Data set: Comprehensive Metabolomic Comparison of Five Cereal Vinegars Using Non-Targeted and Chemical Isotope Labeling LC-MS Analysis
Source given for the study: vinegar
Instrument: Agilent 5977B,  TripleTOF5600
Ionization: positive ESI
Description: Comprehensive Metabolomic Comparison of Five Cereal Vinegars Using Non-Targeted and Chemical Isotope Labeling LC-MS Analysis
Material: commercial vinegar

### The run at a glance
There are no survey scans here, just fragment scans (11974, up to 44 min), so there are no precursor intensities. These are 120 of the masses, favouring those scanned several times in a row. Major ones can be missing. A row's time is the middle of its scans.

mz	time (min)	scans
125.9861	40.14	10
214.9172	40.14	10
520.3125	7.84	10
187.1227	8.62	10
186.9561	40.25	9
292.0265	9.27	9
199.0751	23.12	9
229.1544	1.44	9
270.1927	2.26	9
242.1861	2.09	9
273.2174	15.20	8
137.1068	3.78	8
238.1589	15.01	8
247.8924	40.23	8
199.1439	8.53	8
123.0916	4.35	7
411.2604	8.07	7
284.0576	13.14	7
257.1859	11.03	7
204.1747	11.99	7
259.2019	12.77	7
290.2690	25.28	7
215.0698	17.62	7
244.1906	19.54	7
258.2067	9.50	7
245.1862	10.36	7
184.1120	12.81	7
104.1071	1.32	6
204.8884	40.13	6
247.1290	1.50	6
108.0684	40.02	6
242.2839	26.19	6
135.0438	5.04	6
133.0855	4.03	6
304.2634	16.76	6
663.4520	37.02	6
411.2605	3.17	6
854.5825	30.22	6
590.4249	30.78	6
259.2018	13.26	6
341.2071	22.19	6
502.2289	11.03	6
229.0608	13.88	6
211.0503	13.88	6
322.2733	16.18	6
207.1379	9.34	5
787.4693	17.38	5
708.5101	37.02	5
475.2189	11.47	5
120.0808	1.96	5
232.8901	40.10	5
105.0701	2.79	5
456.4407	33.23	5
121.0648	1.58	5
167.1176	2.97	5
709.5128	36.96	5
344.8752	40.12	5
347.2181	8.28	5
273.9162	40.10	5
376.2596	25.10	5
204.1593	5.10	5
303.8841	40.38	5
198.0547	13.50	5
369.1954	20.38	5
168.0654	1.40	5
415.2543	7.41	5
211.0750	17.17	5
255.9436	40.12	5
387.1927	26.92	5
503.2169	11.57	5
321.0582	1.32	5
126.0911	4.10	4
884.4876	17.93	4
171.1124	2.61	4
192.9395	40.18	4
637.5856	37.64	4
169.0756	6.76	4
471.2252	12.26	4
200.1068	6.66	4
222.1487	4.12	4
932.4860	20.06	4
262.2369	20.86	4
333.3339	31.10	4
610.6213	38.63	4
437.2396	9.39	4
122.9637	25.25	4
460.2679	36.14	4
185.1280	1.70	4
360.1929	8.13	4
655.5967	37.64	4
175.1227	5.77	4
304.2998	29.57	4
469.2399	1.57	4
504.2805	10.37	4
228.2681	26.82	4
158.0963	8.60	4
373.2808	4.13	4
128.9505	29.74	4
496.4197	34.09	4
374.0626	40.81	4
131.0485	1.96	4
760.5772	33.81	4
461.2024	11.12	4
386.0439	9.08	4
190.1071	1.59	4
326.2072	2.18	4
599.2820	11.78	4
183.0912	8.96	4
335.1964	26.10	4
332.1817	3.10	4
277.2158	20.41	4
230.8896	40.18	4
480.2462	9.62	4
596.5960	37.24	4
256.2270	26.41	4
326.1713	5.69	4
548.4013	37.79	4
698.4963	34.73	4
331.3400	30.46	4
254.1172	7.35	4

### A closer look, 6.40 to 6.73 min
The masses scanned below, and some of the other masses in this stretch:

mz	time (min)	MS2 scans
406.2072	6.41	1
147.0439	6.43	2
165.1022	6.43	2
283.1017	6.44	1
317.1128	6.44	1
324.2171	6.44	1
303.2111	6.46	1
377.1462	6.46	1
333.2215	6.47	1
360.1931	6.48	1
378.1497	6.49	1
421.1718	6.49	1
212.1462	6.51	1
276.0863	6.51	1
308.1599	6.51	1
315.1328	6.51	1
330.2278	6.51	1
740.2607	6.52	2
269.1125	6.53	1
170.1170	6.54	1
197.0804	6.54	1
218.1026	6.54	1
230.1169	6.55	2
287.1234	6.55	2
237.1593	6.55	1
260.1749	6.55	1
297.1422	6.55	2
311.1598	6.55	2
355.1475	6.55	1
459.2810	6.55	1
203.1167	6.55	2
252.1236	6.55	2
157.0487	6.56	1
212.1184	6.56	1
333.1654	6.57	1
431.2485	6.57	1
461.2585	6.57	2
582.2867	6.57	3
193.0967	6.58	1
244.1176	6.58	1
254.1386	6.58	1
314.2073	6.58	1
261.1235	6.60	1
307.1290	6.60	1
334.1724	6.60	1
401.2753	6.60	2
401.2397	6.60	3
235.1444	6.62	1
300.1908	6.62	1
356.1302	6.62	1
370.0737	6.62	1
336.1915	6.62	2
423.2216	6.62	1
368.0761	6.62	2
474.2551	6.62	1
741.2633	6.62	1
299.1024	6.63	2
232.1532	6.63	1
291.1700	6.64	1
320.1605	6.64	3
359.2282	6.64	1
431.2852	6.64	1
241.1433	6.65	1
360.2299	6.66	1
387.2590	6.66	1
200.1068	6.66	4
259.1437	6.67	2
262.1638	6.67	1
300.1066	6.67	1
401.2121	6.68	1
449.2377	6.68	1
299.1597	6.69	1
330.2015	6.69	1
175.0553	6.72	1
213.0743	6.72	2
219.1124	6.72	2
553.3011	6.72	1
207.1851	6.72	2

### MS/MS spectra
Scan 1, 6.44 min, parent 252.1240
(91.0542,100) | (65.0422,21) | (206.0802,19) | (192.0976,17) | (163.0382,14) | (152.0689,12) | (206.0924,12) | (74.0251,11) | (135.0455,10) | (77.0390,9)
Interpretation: Ranked ion formulas (unconfirmed): C13H18NO4+, score 0.62. If right, neutral C13H17NO4, [M+H]+. Under C13H18NO4+: fragment formulas: 206.0802 C11H12NO3+, 163.0382 C9H7O3+, 91.0542 C7H7+, 77.0390 C6H5+.

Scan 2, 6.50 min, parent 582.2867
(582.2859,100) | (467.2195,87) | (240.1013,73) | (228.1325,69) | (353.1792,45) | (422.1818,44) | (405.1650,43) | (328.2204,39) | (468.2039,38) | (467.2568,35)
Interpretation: No confident match or formula.

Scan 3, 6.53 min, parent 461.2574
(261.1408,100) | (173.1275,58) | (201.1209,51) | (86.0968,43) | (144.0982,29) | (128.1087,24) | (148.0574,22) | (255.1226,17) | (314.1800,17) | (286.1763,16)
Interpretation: C20H37N4O8+; most likely C20H36N4O8 as [M+H]+. No structure assigned.

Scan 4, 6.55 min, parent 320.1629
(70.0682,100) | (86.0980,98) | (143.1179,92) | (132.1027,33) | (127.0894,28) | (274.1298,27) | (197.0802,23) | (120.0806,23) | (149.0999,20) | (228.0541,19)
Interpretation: By mass alone: 132.1027 C6H14NO2+, 120.0806 C8H10N+. Often a marker: 120.0806 (phenylalanine immonium); isomers are possible.

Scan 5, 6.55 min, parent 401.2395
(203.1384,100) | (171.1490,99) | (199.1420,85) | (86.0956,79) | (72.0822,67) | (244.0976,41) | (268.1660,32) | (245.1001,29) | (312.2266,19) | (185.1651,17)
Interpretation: Tentative composition C18H33N4O6+. This spectrum alone may not be enough to confirm it.
Peak assignments:
  86.0956 C5H12N+
  171.1490 C9H19N2O+
  185.1651 C10H21N2O+
  203.1384 C9H19N2O3+
  245.1001 C9H15N3O5+•
  268.1660 C13H22N3O3+
  312.2266 C16H30N3O3+ loss of C2H3NO3

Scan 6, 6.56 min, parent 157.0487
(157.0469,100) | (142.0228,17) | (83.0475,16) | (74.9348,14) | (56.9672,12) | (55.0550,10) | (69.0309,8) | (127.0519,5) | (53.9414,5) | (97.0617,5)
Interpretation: Precursor loses C2H2O3 to 83.0475. By mass alone: 55.0550 C4H7+.

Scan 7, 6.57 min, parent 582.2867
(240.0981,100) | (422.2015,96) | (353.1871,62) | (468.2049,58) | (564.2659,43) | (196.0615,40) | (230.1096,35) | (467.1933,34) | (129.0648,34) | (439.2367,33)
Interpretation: No annotation.

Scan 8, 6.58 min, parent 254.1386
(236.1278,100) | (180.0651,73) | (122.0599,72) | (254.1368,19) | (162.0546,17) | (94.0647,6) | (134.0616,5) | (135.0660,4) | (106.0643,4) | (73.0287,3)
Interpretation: C13H20NO4+; most likely C13H19NO4 as [M+H]+. No structure assigned.
Peak assignments:
  94.0647 C6H8N+
  122.0599 C7H8NO+
  135.0660 C5H11O4+
  180.0651 C9H10NO3+ loss of C4H10O
  236.1278 C13H18NO3+ loss of H2O
  254.1368 precursor

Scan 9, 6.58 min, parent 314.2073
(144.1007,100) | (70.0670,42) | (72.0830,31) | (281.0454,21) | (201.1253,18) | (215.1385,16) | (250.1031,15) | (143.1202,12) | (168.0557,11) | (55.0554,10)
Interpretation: Tentative composition C15H28N3O4+.

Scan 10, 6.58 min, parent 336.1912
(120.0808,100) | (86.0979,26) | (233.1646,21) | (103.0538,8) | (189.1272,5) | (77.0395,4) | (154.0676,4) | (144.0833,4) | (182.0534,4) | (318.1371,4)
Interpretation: C17H26N3O4+; most likely C17H25N3O4 as [M+H]+. No structure assigned.
Structure candidates for C17H25N3O4 [M+H]+, most likely first:
  Phe-Leu-Gly, CC(C)CC(NC(=O)C(N)Cc1ccccc1)C(=O)NCC(=O)O: 0.11
  Phe-Ile-Gly, CCC(C)C(NC(=O)C(N)Cc1ccccc1)C(=O)NCC(=O)O: 0.10
  none of these: 0.79
Peak assignments:
  77.0395 C6H5+
  103.0538 C8H7+
  120.0808 C8H10N+
  189.1272 C13H17O+
  233.1646 C14H21N2O+

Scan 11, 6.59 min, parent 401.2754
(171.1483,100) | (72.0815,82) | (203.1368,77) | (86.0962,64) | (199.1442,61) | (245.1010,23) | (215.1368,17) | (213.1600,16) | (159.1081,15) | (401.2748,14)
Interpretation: C19H37N4O5+; most likely C19H36N4O5 as [M+H]+. No structure assigned.
Structure candidates for C19H36N4O5 [M+H]+, most likely first:
  CCC(C)C(NC(=O)C(NC(=O)C(N)C(C)C)C(C)C)C(=O)NC(C)C(=O)O: 0.13
  CCC(C)C(NC(=O)C(C)NC(=O)C(NC(=O)C(N)C(C)C)C(C)C)C(=O)O (in silico): 0.06
  CC(C)CC(NC(=O)C(C)NC(=O)C(NC(=O)C(N)C(C)C)C(C)C)C(=O)O (in silico): 0.05
  none of these: 0.76
Peak assignments:
  72.0815 C4H10N+
  86.0962 C5H12N+
  171.1483 C9H19N2O+
  199.1442 C10H19N2O2+
  213.1600 C11H21N2O2+
  245.1010 C9H15N3O5+•
  401.2748 precursor

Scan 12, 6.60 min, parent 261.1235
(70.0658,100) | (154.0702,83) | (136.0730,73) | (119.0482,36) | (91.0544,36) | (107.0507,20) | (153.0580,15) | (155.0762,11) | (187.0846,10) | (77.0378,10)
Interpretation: By mass alone: 91.0544 C7H7+, 70.0658 C4H8N+. Often a marker: 91.0544 (benzyl or tropylium), 70.0658 (proline immonium); isomers are possible.

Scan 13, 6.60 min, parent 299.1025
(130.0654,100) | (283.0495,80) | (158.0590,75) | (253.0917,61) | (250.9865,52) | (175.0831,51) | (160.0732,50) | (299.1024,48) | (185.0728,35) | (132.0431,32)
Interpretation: By mass alone: 130.0654 C9H8N+. Often a marker: 130.0654 (indole methylene); isomers are possible.

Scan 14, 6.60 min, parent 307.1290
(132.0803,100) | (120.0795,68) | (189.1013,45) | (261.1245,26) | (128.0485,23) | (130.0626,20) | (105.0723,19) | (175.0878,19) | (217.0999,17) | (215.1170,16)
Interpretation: Tentative composition C15H19N2O5+.
Peak assignments:
  132.0803 C9H10N+
  175.0878 C10H11N2O+
  189.1013 C11H13N2O+
  215.1170 C13H15N2O+ loss of C2H4O4
  261.1245 C14H17N2O3+ loss of CH2O2

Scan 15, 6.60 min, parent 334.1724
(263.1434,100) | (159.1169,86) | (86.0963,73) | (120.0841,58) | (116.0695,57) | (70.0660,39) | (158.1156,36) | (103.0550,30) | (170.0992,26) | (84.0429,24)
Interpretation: By mass alone: 103.0550 C8H7+, 86.0963 C5H12N+, 70.0660 C4H8N+. Often a marker: 86.0963 (leucine or isoleucine immonium), 70.0660 (proline immonium); isomers are possible.

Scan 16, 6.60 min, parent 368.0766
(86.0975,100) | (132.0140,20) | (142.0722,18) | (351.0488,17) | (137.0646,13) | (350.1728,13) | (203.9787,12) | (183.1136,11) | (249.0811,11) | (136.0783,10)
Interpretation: By mass alone: 86.0975 C5H12N+. Often a marker: 86.0975 (leucine or isoleucine immonium); isomers are possible.

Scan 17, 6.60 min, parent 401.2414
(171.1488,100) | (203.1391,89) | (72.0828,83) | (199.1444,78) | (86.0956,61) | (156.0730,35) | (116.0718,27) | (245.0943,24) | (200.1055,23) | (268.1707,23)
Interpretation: By mass alone: 116.0718 C5H10NO2+, 86.0956 C5H12N+. Often a marker: 86.0956 (leucine or isoleucine immonium); isomers are possible.

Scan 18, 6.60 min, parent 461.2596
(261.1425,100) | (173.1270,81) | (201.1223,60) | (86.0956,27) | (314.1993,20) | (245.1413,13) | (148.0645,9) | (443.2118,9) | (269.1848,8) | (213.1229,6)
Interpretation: C20H37N4O8+; most likely C20H36N4O8 as [M+H]+. No structure assigned.

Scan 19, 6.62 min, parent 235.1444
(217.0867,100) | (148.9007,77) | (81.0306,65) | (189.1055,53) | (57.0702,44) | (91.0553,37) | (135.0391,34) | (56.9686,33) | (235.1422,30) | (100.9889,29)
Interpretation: By mass alone: 91.0553 C7H7+, 57.0702 C4H9+. Often a marker: 91.0553 (benzyl or tropylium); isomers are possible.

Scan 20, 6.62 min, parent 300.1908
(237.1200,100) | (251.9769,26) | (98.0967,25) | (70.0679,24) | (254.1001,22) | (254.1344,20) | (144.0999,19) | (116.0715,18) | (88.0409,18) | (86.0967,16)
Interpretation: By mass alone: 116.0715 C5H10NO2+, 98.0967 C6H12N+, 86.0967 C5H12N+. Often a marker: 86.0967 (leucine or isoleucine immonium); isomers are possible.

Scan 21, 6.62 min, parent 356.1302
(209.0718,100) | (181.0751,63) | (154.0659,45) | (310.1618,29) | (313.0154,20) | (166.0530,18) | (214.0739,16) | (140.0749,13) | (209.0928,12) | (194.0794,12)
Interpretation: Precursor loses C6H10O5 to 194.0794.

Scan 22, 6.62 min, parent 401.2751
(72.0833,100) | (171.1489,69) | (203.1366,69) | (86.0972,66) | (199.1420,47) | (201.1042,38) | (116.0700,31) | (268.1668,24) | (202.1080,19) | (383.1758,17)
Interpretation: C19H37N4O5+; most likely C19H36N4O5 as [M+H]+. No structure assigned.

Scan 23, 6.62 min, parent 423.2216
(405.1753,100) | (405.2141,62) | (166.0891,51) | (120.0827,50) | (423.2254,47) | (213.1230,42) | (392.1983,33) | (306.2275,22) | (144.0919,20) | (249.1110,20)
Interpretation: Precursor loses H2O to 405.2141.

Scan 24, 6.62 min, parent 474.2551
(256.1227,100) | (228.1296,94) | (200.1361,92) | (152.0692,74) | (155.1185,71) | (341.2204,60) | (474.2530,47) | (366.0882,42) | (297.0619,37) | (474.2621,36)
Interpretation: By mass alone: 155.1185 C8H15N2O+.

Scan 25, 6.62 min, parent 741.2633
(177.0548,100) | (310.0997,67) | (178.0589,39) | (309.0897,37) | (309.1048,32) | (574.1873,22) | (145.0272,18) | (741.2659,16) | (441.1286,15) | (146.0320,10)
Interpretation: Ion formula C30H46NO20+; adduct and structure open. What was isolated is the M+1 isotope of that ion.

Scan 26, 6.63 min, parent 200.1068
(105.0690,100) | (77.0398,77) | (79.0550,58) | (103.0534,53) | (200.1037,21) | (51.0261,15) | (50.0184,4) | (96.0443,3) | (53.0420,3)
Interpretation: Ion formula C13H14NO+; adduct and structure open.
Peak assignments:
  77.0398 C6H5+
  79.0550 C6H7+
  103.0534 C8H7+ loss of C5H7NO
  105.0690 C8H9+ loss of C5H5NO

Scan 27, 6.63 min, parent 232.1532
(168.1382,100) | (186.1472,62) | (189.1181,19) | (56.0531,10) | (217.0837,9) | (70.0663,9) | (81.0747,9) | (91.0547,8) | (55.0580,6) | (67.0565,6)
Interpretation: Tentative composition C11H22NO4+. This spectrum alone may not be enough to confirm it.
Peak assignments:
  70.0663 C4H8N+
  91.0547 C7H7+
  168.1382 C10H18NO+ loss of CH2O2 + H2O

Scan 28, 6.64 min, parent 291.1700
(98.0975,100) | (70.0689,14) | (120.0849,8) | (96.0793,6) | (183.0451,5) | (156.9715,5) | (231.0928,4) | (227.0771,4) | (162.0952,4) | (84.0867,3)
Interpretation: By mass alone: 98.0975 C6H12N+. Ranked ion formulas (unconfirmed): C16H23N2O3+, score 0.18.

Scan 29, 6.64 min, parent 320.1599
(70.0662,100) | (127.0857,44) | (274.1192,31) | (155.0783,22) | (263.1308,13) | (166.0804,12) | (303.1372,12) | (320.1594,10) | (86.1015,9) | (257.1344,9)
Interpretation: Precursor loses C2H6O to 274.1192. By mass alone: 70.0662 C4H8N+. Often a marker: 70.0662 (proline immonium); isomers are possible.

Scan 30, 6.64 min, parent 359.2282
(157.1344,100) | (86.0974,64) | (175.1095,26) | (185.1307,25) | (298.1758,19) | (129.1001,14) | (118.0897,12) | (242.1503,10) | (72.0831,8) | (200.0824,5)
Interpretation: C16H31N4O5+; most likely C16H30N4O5 as [M+H]+. No structure assigned.
Structure candidates for C16H30N4O5 [M+H]+, most likely first:
  CCC(C)C(NC(=O)C(C)N)C(=O)NCC(=O)NC(C(=O)O)C(C)C (in silico): 0.14
  CC(C)CC(N)C(=O)NC(C)C(=O)NCC(=O)NC(C(=O)O)C(C)C: 0.05
  none of these: 0.81
Peak assignments:
  86.0974 C5H12N+
  157.1344 C8H17N2O+
  175.1095 C10H13N3+•
  242.1503 C11H20N3O3+
  298.1758 C14H24N3O4+ loss of C2H7NO

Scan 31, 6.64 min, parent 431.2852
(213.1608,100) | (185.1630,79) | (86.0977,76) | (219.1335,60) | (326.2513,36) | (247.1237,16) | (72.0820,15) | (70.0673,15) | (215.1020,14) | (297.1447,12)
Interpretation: C20H39N4O6+; most likely C20H38N4O6 as [M+H]+. No structure assigned. Class: Polypeptides.
Peak assignments:
  72.0820 C4H10N+
  86.0977 C5H12N+
  213.1608 C11H21N2O2+
  215.1020 C9H15N2O4+
  219.1335 C9H19N2O4+

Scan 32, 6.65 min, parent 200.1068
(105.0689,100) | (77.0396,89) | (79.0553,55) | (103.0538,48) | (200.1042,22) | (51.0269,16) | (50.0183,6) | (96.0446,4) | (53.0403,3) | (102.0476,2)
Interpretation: Ion formula C13H14NO+; adduct and structure open.
Peak assignments:
  77.0396 C6H5+
  79.0553 C6H7+
  96.0446 C5H6NO+
  103.0538 C8H7+ loss of C5H7NO
  105.0689 C8H9+ loss of C5H5NO

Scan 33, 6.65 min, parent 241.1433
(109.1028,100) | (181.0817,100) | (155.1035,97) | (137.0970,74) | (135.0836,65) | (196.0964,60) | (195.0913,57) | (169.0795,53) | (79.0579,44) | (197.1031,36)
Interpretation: Tentative composition C13H21O4+. Some main peaks are unassigned, so the spectrum may be mixed.

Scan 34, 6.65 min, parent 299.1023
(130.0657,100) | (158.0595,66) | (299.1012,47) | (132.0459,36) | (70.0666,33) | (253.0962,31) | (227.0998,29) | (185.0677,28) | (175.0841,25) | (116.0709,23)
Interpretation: Ion formula C16H15N2O4+; adduct and structure open.
Peak assignments:
  130.0657 C9H8N+
  158.0595 C10H8NO+
  185.0677 C8H11NO4+•
  253.0962 C15H13N2O2+ loss of CH2O2
  299.1012 precursor

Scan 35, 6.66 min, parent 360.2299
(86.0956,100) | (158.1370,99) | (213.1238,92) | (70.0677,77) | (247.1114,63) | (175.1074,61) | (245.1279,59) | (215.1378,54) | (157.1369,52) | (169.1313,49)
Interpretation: Tentative composition C16H31N4O5+. What was isolated is the M+1 isotope of that ion.

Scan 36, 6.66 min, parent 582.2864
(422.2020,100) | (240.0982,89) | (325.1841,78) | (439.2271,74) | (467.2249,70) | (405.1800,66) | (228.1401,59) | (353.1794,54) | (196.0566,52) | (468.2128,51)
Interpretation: Ranked ion formulas (unconfirmed): C24H44N3O13+, score 0.22.

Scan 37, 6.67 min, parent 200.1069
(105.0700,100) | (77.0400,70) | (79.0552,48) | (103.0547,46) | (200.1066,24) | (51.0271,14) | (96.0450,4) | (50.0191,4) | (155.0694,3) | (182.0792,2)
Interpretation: Ion formula C13H14NO+; adduct and structure open.
Peak assignments:
  79.0552 C6H7+
  96.0450 C5H6NO+
  103.0547 C8H7+ loss of C5H7NO
  105.0700 C8H9+ loss of C5H5NO
  200.1066 precursor

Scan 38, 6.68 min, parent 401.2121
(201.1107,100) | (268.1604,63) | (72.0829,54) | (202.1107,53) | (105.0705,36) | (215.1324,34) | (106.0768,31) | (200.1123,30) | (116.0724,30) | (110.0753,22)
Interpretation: Possibly a dimer of the ion at 201.1107. By mass alone: 105.0705 C8H9+.

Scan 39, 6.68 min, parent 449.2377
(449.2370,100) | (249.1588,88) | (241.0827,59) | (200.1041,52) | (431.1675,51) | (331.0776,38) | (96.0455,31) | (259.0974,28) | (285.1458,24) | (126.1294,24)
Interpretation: By mass alone: 96.0455 C5H6NO+.

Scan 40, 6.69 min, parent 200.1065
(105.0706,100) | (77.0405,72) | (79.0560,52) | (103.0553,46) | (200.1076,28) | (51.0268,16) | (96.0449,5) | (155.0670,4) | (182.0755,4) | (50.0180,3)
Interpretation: Tentative composition C13H14NO+. This spectrum alone may not be enough to confirm it.
Peak assignments:
  96.0449 C5H6NO+
  103.0553 C8H7+ loss of C5H7NO
  105.0706 C8H9+ loss of C5H5NO
  200.1076 precursor

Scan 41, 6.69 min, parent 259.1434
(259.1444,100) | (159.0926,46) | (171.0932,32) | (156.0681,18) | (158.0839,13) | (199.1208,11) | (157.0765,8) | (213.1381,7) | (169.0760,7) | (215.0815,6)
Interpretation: C15H19N2O2+; most likely C15H18N2O2 as [M+H]+. No structure assigned.
Structure candidates for C15H18N2O2 [M+H]+, most likely first:
  2-(2-cyclopropylbenzimidazol-1-yl)-3-methylbutanoic acid, CC(C)C(C(=O)O)n1c(C2CC2)nc2ccccc21: 0.24
  none of these: 0.76
Peak assignments:
  156.0681 C10H8N2+•
  157.0765 C10H9N2+
  158.0839 C10H10N2+•
  159.0926 C10H11N2+
  169.0760 C11H9N2+ loss of C4H10O2
  171.0932 C11H11N2+ loss of C4H8O2
  213.1381 C14H17N2+ loss of CH2O2
  215.0815 C12H11N2O2+ loss of C3H8
  259.1444 precursor

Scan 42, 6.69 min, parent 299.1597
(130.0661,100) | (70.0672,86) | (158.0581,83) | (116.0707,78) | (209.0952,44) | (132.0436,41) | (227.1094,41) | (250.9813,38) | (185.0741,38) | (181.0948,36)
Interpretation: Tentative composition C14H23N2O5+.

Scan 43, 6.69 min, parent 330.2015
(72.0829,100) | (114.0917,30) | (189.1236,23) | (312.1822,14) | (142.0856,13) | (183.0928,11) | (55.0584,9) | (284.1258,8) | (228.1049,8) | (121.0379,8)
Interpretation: C15H28N3O5+; most likely C15H27N3O5 as [M+H]+. No structure assigned.

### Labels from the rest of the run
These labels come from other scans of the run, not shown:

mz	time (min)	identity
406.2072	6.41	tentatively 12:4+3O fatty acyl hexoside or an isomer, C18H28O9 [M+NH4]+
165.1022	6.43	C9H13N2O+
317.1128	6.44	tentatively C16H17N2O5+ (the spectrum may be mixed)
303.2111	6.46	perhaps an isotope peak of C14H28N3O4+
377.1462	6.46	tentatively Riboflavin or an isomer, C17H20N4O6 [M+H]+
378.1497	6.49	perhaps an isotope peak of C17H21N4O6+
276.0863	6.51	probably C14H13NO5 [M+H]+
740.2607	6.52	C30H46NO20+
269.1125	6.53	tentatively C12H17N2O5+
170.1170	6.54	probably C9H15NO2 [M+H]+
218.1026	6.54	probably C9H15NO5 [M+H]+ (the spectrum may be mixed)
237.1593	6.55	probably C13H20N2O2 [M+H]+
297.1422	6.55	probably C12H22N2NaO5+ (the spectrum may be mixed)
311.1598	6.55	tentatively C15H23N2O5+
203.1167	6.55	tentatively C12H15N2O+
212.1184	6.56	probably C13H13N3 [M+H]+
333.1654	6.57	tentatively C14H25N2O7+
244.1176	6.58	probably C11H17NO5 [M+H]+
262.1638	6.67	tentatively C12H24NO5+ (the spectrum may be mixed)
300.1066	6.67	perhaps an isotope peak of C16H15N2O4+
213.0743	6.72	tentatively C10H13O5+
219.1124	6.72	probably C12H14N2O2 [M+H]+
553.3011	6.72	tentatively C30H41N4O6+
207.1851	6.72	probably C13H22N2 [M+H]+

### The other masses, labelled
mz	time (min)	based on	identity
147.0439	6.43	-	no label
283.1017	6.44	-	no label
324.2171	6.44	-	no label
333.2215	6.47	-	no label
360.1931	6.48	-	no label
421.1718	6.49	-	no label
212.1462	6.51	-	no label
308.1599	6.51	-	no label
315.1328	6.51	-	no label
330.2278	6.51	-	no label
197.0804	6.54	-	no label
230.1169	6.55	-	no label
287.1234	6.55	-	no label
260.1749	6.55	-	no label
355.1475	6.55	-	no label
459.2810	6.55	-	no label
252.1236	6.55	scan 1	no label
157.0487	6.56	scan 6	no label
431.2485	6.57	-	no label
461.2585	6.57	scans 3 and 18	probably C20H36N4O8 [M+H]+
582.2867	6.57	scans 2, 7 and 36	no label
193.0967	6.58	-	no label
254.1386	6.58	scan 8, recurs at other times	probably C13H19NO4 [M+H]+ (perhaps background, or a peak's tail)
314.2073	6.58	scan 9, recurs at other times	tentatively C15H28N3O4+ (perhaps background, or a peak's tail)
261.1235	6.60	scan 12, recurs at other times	no label (perhaps background, or a peak's tail)
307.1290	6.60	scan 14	tentatively C15H19N2O5+
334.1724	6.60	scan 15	no label
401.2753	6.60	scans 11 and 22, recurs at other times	probably C19H36N4O5 [M+H]+ (perhaps background, or a peak's tail)
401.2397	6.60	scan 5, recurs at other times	tentatively C18H33N4O6+ (perhaps background, or a peak's tail)
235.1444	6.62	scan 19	no label
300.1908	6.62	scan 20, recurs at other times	no label (perhaps background, or a peak's tail)
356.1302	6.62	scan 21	no label
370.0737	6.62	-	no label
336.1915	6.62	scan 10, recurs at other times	probably C17H25N3O4 [M+H]+ (perhaps background, or a peak's tail)
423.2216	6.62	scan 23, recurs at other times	no label (perhaps background, or a peak's tail)
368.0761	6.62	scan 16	no label
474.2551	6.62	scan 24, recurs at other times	no label (perhaps background, or a peak's tail)
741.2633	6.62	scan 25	perhaps an isotope peak of C30H46NO20+
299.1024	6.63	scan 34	C16H15N2O4+
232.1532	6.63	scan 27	tentatively C11H22NO4+
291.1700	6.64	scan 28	no label
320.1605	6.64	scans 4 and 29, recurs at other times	no label (perhaps background, or a peak's tail)
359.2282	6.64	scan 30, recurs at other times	probably C16H30N4O5 [M+H]+ (perhaps background, or a peak's tail)
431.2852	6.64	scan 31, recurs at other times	probably C20H38N4O6 [M+H]+ (perhaps background, or a peak's tail)
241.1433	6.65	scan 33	tentatively C13H21O4+ (the spectrum may be mixed)
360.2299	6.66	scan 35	perhaps an isotope peak of C16H31N4O5+
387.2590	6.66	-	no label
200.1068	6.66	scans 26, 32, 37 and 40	C13H14NO+
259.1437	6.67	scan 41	probably C15H18N2O2 [M+H]+
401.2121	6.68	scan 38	no label
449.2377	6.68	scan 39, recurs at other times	no label (perhaps background, or a peak's tail)
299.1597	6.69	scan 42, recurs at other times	tentatively C14H23N2O5+ (perhaps background, or a peak's tail)
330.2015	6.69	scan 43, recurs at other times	probably C15H27N3O5 [M+H]+ (perhaps background, or a peak's tail)
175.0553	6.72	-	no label